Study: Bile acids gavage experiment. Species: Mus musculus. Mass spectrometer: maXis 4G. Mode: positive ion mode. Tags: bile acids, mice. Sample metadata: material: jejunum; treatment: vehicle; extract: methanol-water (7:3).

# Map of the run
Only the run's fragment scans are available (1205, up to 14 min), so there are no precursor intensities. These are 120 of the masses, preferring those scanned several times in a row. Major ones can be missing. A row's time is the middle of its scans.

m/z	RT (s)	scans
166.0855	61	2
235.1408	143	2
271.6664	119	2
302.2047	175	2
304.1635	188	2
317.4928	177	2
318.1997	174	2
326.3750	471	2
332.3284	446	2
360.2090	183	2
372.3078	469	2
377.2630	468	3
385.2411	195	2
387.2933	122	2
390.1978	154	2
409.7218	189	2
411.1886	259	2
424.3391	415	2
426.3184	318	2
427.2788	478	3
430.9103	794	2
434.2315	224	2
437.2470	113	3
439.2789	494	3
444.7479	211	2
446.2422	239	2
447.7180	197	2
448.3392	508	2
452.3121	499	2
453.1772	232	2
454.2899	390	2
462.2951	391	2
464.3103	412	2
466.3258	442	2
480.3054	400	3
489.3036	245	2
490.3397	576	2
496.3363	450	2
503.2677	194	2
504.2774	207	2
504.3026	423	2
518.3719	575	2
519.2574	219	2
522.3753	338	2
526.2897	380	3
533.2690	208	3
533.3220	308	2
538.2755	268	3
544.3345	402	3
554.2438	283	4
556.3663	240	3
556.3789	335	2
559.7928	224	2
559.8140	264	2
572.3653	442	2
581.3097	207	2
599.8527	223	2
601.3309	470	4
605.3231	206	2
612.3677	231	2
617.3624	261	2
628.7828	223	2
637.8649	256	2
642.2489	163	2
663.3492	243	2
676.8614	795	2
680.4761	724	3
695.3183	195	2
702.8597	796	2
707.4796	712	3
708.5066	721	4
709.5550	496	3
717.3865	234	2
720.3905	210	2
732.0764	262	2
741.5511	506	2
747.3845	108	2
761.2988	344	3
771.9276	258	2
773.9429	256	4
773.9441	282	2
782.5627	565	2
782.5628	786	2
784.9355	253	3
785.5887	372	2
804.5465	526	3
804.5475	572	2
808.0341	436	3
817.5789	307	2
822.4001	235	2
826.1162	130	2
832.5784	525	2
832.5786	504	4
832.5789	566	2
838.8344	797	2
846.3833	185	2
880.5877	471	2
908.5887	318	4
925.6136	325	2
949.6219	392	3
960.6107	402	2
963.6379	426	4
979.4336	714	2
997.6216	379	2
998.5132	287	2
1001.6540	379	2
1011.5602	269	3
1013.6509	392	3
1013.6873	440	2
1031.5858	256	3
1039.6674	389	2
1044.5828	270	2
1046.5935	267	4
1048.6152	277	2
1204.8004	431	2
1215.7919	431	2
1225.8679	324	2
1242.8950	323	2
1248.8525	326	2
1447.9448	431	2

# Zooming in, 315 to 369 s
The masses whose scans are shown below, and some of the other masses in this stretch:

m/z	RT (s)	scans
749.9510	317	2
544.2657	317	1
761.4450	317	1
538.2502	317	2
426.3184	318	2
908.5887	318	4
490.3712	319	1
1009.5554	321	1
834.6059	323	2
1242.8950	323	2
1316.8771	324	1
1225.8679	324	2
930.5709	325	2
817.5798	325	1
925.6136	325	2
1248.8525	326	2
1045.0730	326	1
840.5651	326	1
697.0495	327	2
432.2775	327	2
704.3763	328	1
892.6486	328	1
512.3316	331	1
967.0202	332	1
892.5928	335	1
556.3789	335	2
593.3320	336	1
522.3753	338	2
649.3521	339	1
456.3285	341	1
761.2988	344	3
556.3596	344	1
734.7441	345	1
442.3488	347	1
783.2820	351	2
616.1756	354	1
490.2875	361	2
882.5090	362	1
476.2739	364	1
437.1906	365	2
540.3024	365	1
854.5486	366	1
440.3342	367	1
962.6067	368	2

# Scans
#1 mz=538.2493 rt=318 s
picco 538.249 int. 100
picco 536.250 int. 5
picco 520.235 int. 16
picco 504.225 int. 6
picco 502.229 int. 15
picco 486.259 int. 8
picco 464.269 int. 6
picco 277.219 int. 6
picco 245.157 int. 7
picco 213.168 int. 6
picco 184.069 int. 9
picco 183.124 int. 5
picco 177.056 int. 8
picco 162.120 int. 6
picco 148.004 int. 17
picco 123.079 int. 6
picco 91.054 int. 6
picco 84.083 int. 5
Neutral losses: 2 H2O to 502.229. Low-mass fragments fit 91.054 C7H7+. No formula scored well. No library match.

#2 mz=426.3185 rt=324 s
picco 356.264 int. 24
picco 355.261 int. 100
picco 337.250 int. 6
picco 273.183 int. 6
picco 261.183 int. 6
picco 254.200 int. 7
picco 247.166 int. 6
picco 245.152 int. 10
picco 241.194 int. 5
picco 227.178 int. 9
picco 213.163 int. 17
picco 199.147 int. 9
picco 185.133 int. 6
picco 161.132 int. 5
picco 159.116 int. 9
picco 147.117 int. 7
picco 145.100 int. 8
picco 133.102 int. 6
Composition C24H44NO5+; not identified further. This scan alone may not settle the call.

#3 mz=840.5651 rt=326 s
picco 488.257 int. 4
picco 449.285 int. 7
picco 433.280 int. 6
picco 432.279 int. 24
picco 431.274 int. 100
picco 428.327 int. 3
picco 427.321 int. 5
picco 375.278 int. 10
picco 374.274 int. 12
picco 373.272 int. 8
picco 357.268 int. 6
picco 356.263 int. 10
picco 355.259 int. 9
Composition C48H80NaO10+; not identified further. What was isolated is the M+1 isotope of that ion.

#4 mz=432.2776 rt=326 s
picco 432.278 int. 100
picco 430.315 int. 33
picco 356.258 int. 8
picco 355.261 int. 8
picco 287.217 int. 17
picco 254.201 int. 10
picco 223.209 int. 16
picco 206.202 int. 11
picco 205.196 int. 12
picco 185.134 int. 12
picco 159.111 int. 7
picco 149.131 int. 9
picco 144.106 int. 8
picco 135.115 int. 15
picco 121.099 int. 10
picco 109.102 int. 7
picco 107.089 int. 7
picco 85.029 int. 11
Low-mass fragments fit 109.102 C8H13+. No formula scored well. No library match.

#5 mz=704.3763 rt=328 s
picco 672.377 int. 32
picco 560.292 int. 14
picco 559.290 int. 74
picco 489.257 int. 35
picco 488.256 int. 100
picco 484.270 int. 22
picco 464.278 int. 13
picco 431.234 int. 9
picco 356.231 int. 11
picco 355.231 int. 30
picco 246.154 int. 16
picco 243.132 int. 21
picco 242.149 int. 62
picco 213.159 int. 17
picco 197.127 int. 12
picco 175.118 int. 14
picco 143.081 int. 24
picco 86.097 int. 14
Low-mass fragments fit 143.081 C6H11N2O2+, 86.097 C5H12N+. No formula scored well. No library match.

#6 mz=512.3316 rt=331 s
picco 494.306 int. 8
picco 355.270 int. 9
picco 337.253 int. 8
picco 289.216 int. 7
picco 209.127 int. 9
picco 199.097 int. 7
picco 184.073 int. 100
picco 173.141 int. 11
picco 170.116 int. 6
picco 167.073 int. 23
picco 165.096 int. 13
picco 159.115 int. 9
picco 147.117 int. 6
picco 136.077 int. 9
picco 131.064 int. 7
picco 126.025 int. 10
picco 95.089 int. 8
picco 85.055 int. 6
Best ion formula, uncertain: C24H51NO8P+. Likely class: Glycerophospholipids.
Peak assignments:
  147.117 = C11H15+
  167.073 = C12H9N+•
  184.073 = C5H15NO4P+
  199.097 = C10H15O4+

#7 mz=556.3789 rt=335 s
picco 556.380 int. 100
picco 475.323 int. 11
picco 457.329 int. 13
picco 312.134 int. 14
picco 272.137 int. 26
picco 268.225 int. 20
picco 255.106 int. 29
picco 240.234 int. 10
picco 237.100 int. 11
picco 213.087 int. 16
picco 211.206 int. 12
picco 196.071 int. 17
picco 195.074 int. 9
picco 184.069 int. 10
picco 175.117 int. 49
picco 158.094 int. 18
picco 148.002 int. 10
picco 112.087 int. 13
Low-mass fragments fit 112.087 C5H10N3+. No formula scored well. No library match.

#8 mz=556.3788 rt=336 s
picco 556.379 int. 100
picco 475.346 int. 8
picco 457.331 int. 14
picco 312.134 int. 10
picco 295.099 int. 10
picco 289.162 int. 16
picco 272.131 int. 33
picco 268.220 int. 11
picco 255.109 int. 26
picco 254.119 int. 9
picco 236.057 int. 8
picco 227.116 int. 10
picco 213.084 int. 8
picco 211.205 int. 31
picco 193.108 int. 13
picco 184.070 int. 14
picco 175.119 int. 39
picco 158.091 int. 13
No formula scored well. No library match.

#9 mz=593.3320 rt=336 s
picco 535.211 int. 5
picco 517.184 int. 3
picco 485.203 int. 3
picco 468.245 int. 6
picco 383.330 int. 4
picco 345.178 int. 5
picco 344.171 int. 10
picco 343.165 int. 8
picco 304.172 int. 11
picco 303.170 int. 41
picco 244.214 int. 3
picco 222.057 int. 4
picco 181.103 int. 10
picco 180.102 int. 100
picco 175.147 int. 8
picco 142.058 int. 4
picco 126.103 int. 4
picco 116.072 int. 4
[M+H]+ of C33H44N4O6; best candidate, uncertain: Urobilinogen, CCC1=C(C)C(Cc2[nH]c(Cc3[nH]c(CC4NC(=O)C(C)=C4CC)c(C)c3CCC(=O)O)c(CCC(=O)O)c2C)NC1=O. Likely class: Tetrapyrroles and derivatives.
Peak assignments:
  180.102 = C10H14NO2+
  303.170 = C17H23N2O3+
  343.165 = C19H23N2O4+
  345.178 = C14H25N4O6+
Chance of each structure for C33H44N4O6 [M+H]+:
  Urobilinogen, CCC1=C(C)C(Cc2[nH]c(Cc3[nH]c(CC4NC(=O)C(C)=C4CC)c(C)c3CCC(=O)O)c(CCC(=O)O)c2C)NC1=O, p=61%
  CCC1=C(C)C(Cc2[nH]c(Cc3[nH]c(CC4NC(=O)C(CC)=C4C)c(C)c3CCC(=O)O)c(CCC(=O)O)c2C)NC1=O, p=6%
  other, p=33%

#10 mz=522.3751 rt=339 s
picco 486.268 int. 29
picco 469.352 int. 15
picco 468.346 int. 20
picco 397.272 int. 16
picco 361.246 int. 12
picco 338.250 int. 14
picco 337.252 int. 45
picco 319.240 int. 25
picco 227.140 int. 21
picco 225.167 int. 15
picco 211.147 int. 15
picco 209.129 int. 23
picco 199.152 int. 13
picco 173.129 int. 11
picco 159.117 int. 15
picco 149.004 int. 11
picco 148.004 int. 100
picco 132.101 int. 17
Composition C30H52NO6+; not identified further. Much of the strong signal is not assigned to this ion.

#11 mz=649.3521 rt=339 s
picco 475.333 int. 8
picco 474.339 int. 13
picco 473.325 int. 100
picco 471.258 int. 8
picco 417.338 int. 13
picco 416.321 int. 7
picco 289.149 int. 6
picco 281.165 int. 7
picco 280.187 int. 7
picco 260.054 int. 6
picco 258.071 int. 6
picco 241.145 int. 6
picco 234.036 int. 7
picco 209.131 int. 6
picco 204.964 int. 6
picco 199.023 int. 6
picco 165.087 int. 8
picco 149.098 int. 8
Best ion formula, uncertain: C33H54NaO11+.
Peak assignments:
  199.023 = C8H7O6+
  209.131 = C16H17+
  417.338 = C27H45O3+

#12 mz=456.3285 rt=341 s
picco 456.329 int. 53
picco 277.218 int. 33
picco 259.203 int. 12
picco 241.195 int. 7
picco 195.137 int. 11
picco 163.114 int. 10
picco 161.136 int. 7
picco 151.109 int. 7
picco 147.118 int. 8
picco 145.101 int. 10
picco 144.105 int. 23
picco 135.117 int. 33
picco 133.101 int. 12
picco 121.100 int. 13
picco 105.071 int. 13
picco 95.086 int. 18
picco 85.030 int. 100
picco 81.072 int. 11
Best ion formula, uncertain: C25H46NO6+.

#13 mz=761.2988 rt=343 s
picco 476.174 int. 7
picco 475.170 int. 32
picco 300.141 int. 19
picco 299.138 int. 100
Tentatively Bilirubin glucuronide, C=CC1=C(C)C(=Cc2[nH]c(Cc3[nH]c(C=C4NC(=O)C(C)=C4C=C)c(C)c3CCC(=O)O)c(CCC(=O)OC3OC(C(=O)O)C(O)C(O)C3O)c2C)NC1=O or a related isomer (C39H44N4O12, [M+H]+). Likely class: Tetrapyrroles and derivatives.
Peak assignments:
  299.138 = C17H19N2O3+
  475.170 = C23H27N2O9+
Chance of each structure for C39H44N4O12 [M+H]+:
  Bilirubin glucuronide, C=CC1=C(C)C(=Cc2[nH]c(Cc3[nH]c(C=C4NC(=O)C(C)=C4C=C)c(C)c3CCC(=O)O)c(CCC(=O)OC3OC(C(=O)O)C(O)C(O)C3O)c2C)NC1=O, p=23%
  mono(glucosyluronic acid)bilirubin, C=CC1=C(C)C(=Cc2[nH]c(Cc3[nH]c(C=C4NC(=O)C(C)=C4C=C)c(C)c3CCC(=O)OC3OC(C(=O)O)C(O)C(O)C3O)c(CCC(=O)O)c2C)NC1=O, p=21%
  C=CC1=C(C)C(=Cc2[nH]c(Cc3[nH]c(C=C4NC(=O)C(C)=C4C=C)c(C)c3CCC(=O)O)c(CCC(=O)OC3C(O)C(O)OC(C(=O)O)C3O)c2C)NC1=O, p=3%
  C=CC1=C(C)C(=Cc2[nH]c(Cc3[nH]c(C=C4NC(=O)C(C)=C4C=C)c(C)c3CCC(=O)O)c(CCC(=O)OC3C(O)OC(C(=O)O)C(O)C3O)c2C)NC1=O, p=3%
  other, p=50%

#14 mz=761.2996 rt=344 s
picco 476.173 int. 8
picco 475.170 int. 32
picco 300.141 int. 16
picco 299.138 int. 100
Tentatively Bilirubin glucuronide, C=CC1=C(C)C(=Cc2[nH]c(Cc3[nH]c(C=C4NC(=O)C(C)=C4C=C)c(C)c3CCC(=O)O)c(CCC(=O)OC3OC(C(=O)O)C(O)C(O)C3O)c2C)NC1=O or a related isomer (C39H44N4O12, [M+H]+). Likely class: Tetrapyrroles and derivatives.
Peak assignments:
  299.138 = C17H19N2O3+
  475.170 = C23H27N2O9+
Chance of each structure for C39H44N4O12 [M+H]+:
  Bilirubin glucuronide, C=CC1=C(C)C(=Cc2[nH]c(Cc3[nH]c(C=C4NC(=O)C(C)=C4C=C)c(C)c3CCC(=O)O)c(CCC(=O)OC3OC(C(=O)O)C(O)C(O)C3O)c2C)NC1=O, p=23%
  mono(glucosyluronic acid)bilirubin, C=CC1=C(C)C(=Cc2[nH]c(Cc3[nH]c(C=C4NC(=O)C(C)=C4C=C)c(C)c3CCC(=O)OC3OC(C(=O)O)C(O)C(O)C3O)c(CCC(=O)O)c2C)NC1=O, p=21%
  C=CC1=C(C)C(=Cc2[nH]c(Cc3[nH]c(C=C4NC(=O)C(C)=C4C=C)c(C)c3CCC(=O)O)c(CCC(=O)OC3C(O)C(O)OC(C(=O)O)C3O)c2C)NC1=O, p=3%
  C=CC1=C(C)C(=Cc2[nH]c(Cc3[nH]c(C=C4NC(=O)C(C)=C4C=C)c(C)c3CCC(=O)O)c(CCC(=O)OC3C(O)OC(C(=O)O)C(O)C3O)c2C)NC1=O, p=3%
  other, p=50%

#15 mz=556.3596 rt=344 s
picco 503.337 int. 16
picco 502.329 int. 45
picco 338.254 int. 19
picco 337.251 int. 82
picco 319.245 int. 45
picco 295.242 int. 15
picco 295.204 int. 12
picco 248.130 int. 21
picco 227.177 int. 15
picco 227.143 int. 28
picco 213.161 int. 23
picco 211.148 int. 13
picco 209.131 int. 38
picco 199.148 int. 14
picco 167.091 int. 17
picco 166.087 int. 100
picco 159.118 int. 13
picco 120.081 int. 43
Level 2: Phe-CA | C33H49NO6 | [M+H]+ | CC(CCC(=O)NC(Cc1ccccc1)C(=O)O)C1CCC2C3C(O)CC4CC(O)CCC4(C)C3CC(O)C12C.
Peak assignments:
  120.081 = C8H10N+ phenylalanine immonium
  166.087 = C9H12NO2+ (*NC(Cc1ccccc1)C(=O)O)
  199.148 = C15H19+
  211.148 = C16H19+
  227.143 = C16H19O+
  295.204 = C21H27O+
  295.242 = C22H31+
  337.251 = C24H33O+
  503.337 = C30H47O6+

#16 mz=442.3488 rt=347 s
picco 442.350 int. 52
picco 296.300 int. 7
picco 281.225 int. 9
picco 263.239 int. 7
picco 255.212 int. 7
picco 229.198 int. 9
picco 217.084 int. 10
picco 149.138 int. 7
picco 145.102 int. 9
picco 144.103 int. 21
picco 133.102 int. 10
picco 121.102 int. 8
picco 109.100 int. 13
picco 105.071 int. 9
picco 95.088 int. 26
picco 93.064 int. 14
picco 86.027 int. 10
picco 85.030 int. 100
Best ion formula, uncertain: C25H48NO5+. Much of the strong signal is not assigned to this ion.

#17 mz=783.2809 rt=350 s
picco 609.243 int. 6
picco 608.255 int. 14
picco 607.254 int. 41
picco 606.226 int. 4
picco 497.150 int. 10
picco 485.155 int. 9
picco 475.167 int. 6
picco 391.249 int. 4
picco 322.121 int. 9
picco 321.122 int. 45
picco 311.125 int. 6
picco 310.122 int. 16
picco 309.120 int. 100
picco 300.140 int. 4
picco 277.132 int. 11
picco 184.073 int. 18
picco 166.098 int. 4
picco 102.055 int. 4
Best ion formula, uncertain: C39H44N4NaO12+. Another ion of the same compound would help confirm this.
Peak assignments:
  102.055 = C4H8NO2+

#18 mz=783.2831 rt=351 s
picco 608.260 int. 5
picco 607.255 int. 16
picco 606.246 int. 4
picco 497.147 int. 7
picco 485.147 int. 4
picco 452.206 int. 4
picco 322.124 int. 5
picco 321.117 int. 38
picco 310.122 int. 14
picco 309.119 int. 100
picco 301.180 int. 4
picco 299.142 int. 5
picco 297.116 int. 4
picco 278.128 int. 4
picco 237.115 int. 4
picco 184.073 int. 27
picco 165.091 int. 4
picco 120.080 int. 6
Neutral losses: C6H8O6 to 607.255. Low-mass fragments fit 120.080 C8H10N+. No formula scored well. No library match.

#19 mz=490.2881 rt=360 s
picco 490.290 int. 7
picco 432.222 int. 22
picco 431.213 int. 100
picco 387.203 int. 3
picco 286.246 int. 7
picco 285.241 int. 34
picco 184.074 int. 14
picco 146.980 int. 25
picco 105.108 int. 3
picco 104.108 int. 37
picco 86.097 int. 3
Composition C22H46NNaO7P+; not identified further. This scan alone may not settle the call.

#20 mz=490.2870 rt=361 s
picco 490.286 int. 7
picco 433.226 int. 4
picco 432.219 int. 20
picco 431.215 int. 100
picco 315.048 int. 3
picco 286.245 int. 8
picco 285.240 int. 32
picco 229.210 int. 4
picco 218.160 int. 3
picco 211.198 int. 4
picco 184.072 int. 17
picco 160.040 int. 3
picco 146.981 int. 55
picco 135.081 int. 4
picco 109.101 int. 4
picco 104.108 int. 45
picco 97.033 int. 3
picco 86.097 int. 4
A weak lead: LPC 14:0, C22H46NO7P, [M+Na]+.
Peak assignments:
  104.108 = C5H14NO+
  146.981 = C2H5NaO4P+
  431.215 = C19H37NaO7P+
  490.286 = C22H46NNaO7P+ (precursor)

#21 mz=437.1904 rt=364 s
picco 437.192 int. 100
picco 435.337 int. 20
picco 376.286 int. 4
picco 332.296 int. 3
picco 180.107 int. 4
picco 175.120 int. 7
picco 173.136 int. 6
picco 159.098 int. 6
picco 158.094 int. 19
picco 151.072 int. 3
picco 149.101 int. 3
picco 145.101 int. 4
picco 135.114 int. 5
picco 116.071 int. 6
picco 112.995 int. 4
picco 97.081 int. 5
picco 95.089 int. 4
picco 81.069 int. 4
Best ion formula, uncertain: C24H30NaO6+. This scan alone may not settle the call.

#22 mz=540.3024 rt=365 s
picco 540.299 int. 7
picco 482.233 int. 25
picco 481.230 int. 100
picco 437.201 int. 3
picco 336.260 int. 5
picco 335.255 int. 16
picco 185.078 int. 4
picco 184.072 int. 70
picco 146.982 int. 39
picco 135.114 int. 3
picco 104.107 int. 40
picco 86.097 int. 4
Likely the lipid LPC 18:3 (C26H48NO7P, [M+Na]+).
Peak assignments:
  104.107 = C5H14NO+
  146.982 = C2H5NaO4P+
  335.255 = C19H36NaO3+
  481.230 = C23H39NaO7P+
  540.299 = C26H48NNaO7P+ (precursor)

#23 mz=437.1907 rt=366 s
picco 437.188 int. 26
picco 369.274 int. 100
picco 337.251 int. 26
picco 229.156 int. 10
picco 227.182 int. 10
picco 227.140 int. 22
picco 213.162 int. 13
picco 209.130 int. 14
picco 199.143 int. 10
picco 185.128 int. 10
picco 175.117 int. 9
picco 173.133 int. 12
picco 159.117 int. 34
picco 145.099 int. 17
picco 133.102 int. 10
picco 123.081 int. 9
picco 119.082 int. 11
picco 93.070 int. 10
Best ion formula, uncertain: C24H30NaO6+.

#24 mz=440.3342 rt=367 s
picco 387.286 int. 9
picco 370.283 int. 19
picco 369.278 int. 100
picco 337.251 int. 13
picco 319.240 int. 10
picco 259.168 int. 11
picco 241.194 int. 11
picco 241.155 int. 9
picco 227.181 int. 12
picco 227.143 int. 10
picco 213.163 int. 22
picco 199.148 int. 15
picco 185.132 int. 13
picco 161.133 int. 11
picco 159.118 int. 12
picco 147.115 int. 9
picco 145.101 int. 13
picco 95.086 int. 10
Likely Cholic Acid, Methyl Ester, COC(=O)CCC(C)C1CCC2C3C(O)CC4CC(O)CCC4(C)C3CC(O)C12C or a close isomer (C25H42O5, [M+NH4]+). Likely class: Steroids and steroid derivatives.
Peak assignments:
  95.086 = C7H11+
  145.101 = C11H13+
  159.118 = C12H15+
  185.132 = C14H17+
  199.148 = C15H19+
  213.163 = C16H21+
  227.143 = C16H19O+
  241.194 = C18H25+
  337.251 = C24H33O+
  369.278 = C25H37O2+
Chance of each structure for C25H42O5 [M+NH4]+:
  Cholic Acid, Methyl Ester, COC(=O)CCC(C)C1CCC2C3C(O)CC4CC(O)CCC4(C)C3CC(O)C12C, p=9%
  COC(=O)CCC(C)C1CC(O)C2C3C(O)CC4CC(O)CCC4(C)C3CCC12C, p=6%
  other, p=85%

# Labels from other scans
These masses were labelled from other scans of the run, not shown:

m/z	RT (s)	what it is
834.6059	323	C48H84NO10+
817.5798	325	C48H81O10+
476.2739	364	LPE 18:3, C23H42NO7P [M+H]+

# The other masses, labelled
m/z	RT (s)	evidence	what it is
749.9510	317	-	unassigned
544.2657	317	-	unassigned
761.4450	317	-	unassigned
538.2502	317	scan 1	unassigned
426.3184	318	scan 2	probably C24H44NO5+
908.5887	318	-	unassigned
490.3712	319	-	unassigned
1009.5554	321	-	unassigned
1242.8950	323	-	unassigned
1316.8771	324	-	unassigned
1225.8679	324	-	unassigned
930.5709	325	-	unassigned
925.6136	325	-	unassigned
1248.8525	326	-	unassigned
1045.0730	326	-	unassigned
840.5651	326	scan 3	perhaps an isotope peak of C48H80NaO10+
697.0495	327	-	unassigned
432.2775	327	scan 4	unassigned
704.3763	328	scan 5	unassigned
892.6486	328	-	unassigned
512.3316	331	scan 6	tentatively C24H51NO8P+
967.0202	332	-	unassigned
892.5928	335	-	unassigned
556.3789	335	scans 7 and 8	unassigned
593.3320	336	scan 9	tentatively Urobilinogen, C33H44N4O6 [M+H]+
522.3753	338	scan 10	probably C30H52NO6+ (the spectrum may be mixed)
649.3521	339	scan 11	tentatively C33H54NaO11+
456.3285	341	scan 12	tentatively C25H46NO6+
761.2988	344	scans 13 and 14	tentatively Bilirubin glucuronide or an isomer, C39H44N4O12 [M+H]+
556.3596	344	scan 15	putatively Phe-CA, C33H49NO6 [M+H]+
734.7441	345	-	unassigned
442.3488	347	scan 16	tentatively C25H48NO5+ (the spectrum may be mixed)
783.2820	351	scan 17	tentatively C39H44N4NaO12+
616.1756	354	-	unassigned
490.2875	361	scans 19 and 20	tentatively LPC 14:0, C22H46NO7P [M+Na]+
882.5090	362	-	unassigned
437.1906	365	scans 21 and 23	tentatively C24H30NaO6+
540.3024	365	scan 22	likely LPC 18:3, C26H48NO7P [M+Na]+
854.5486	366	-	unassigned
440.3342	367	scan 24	likely Cholic Acid, Methyl Ester or an isomer, C25H42O5 [M+NH4]+
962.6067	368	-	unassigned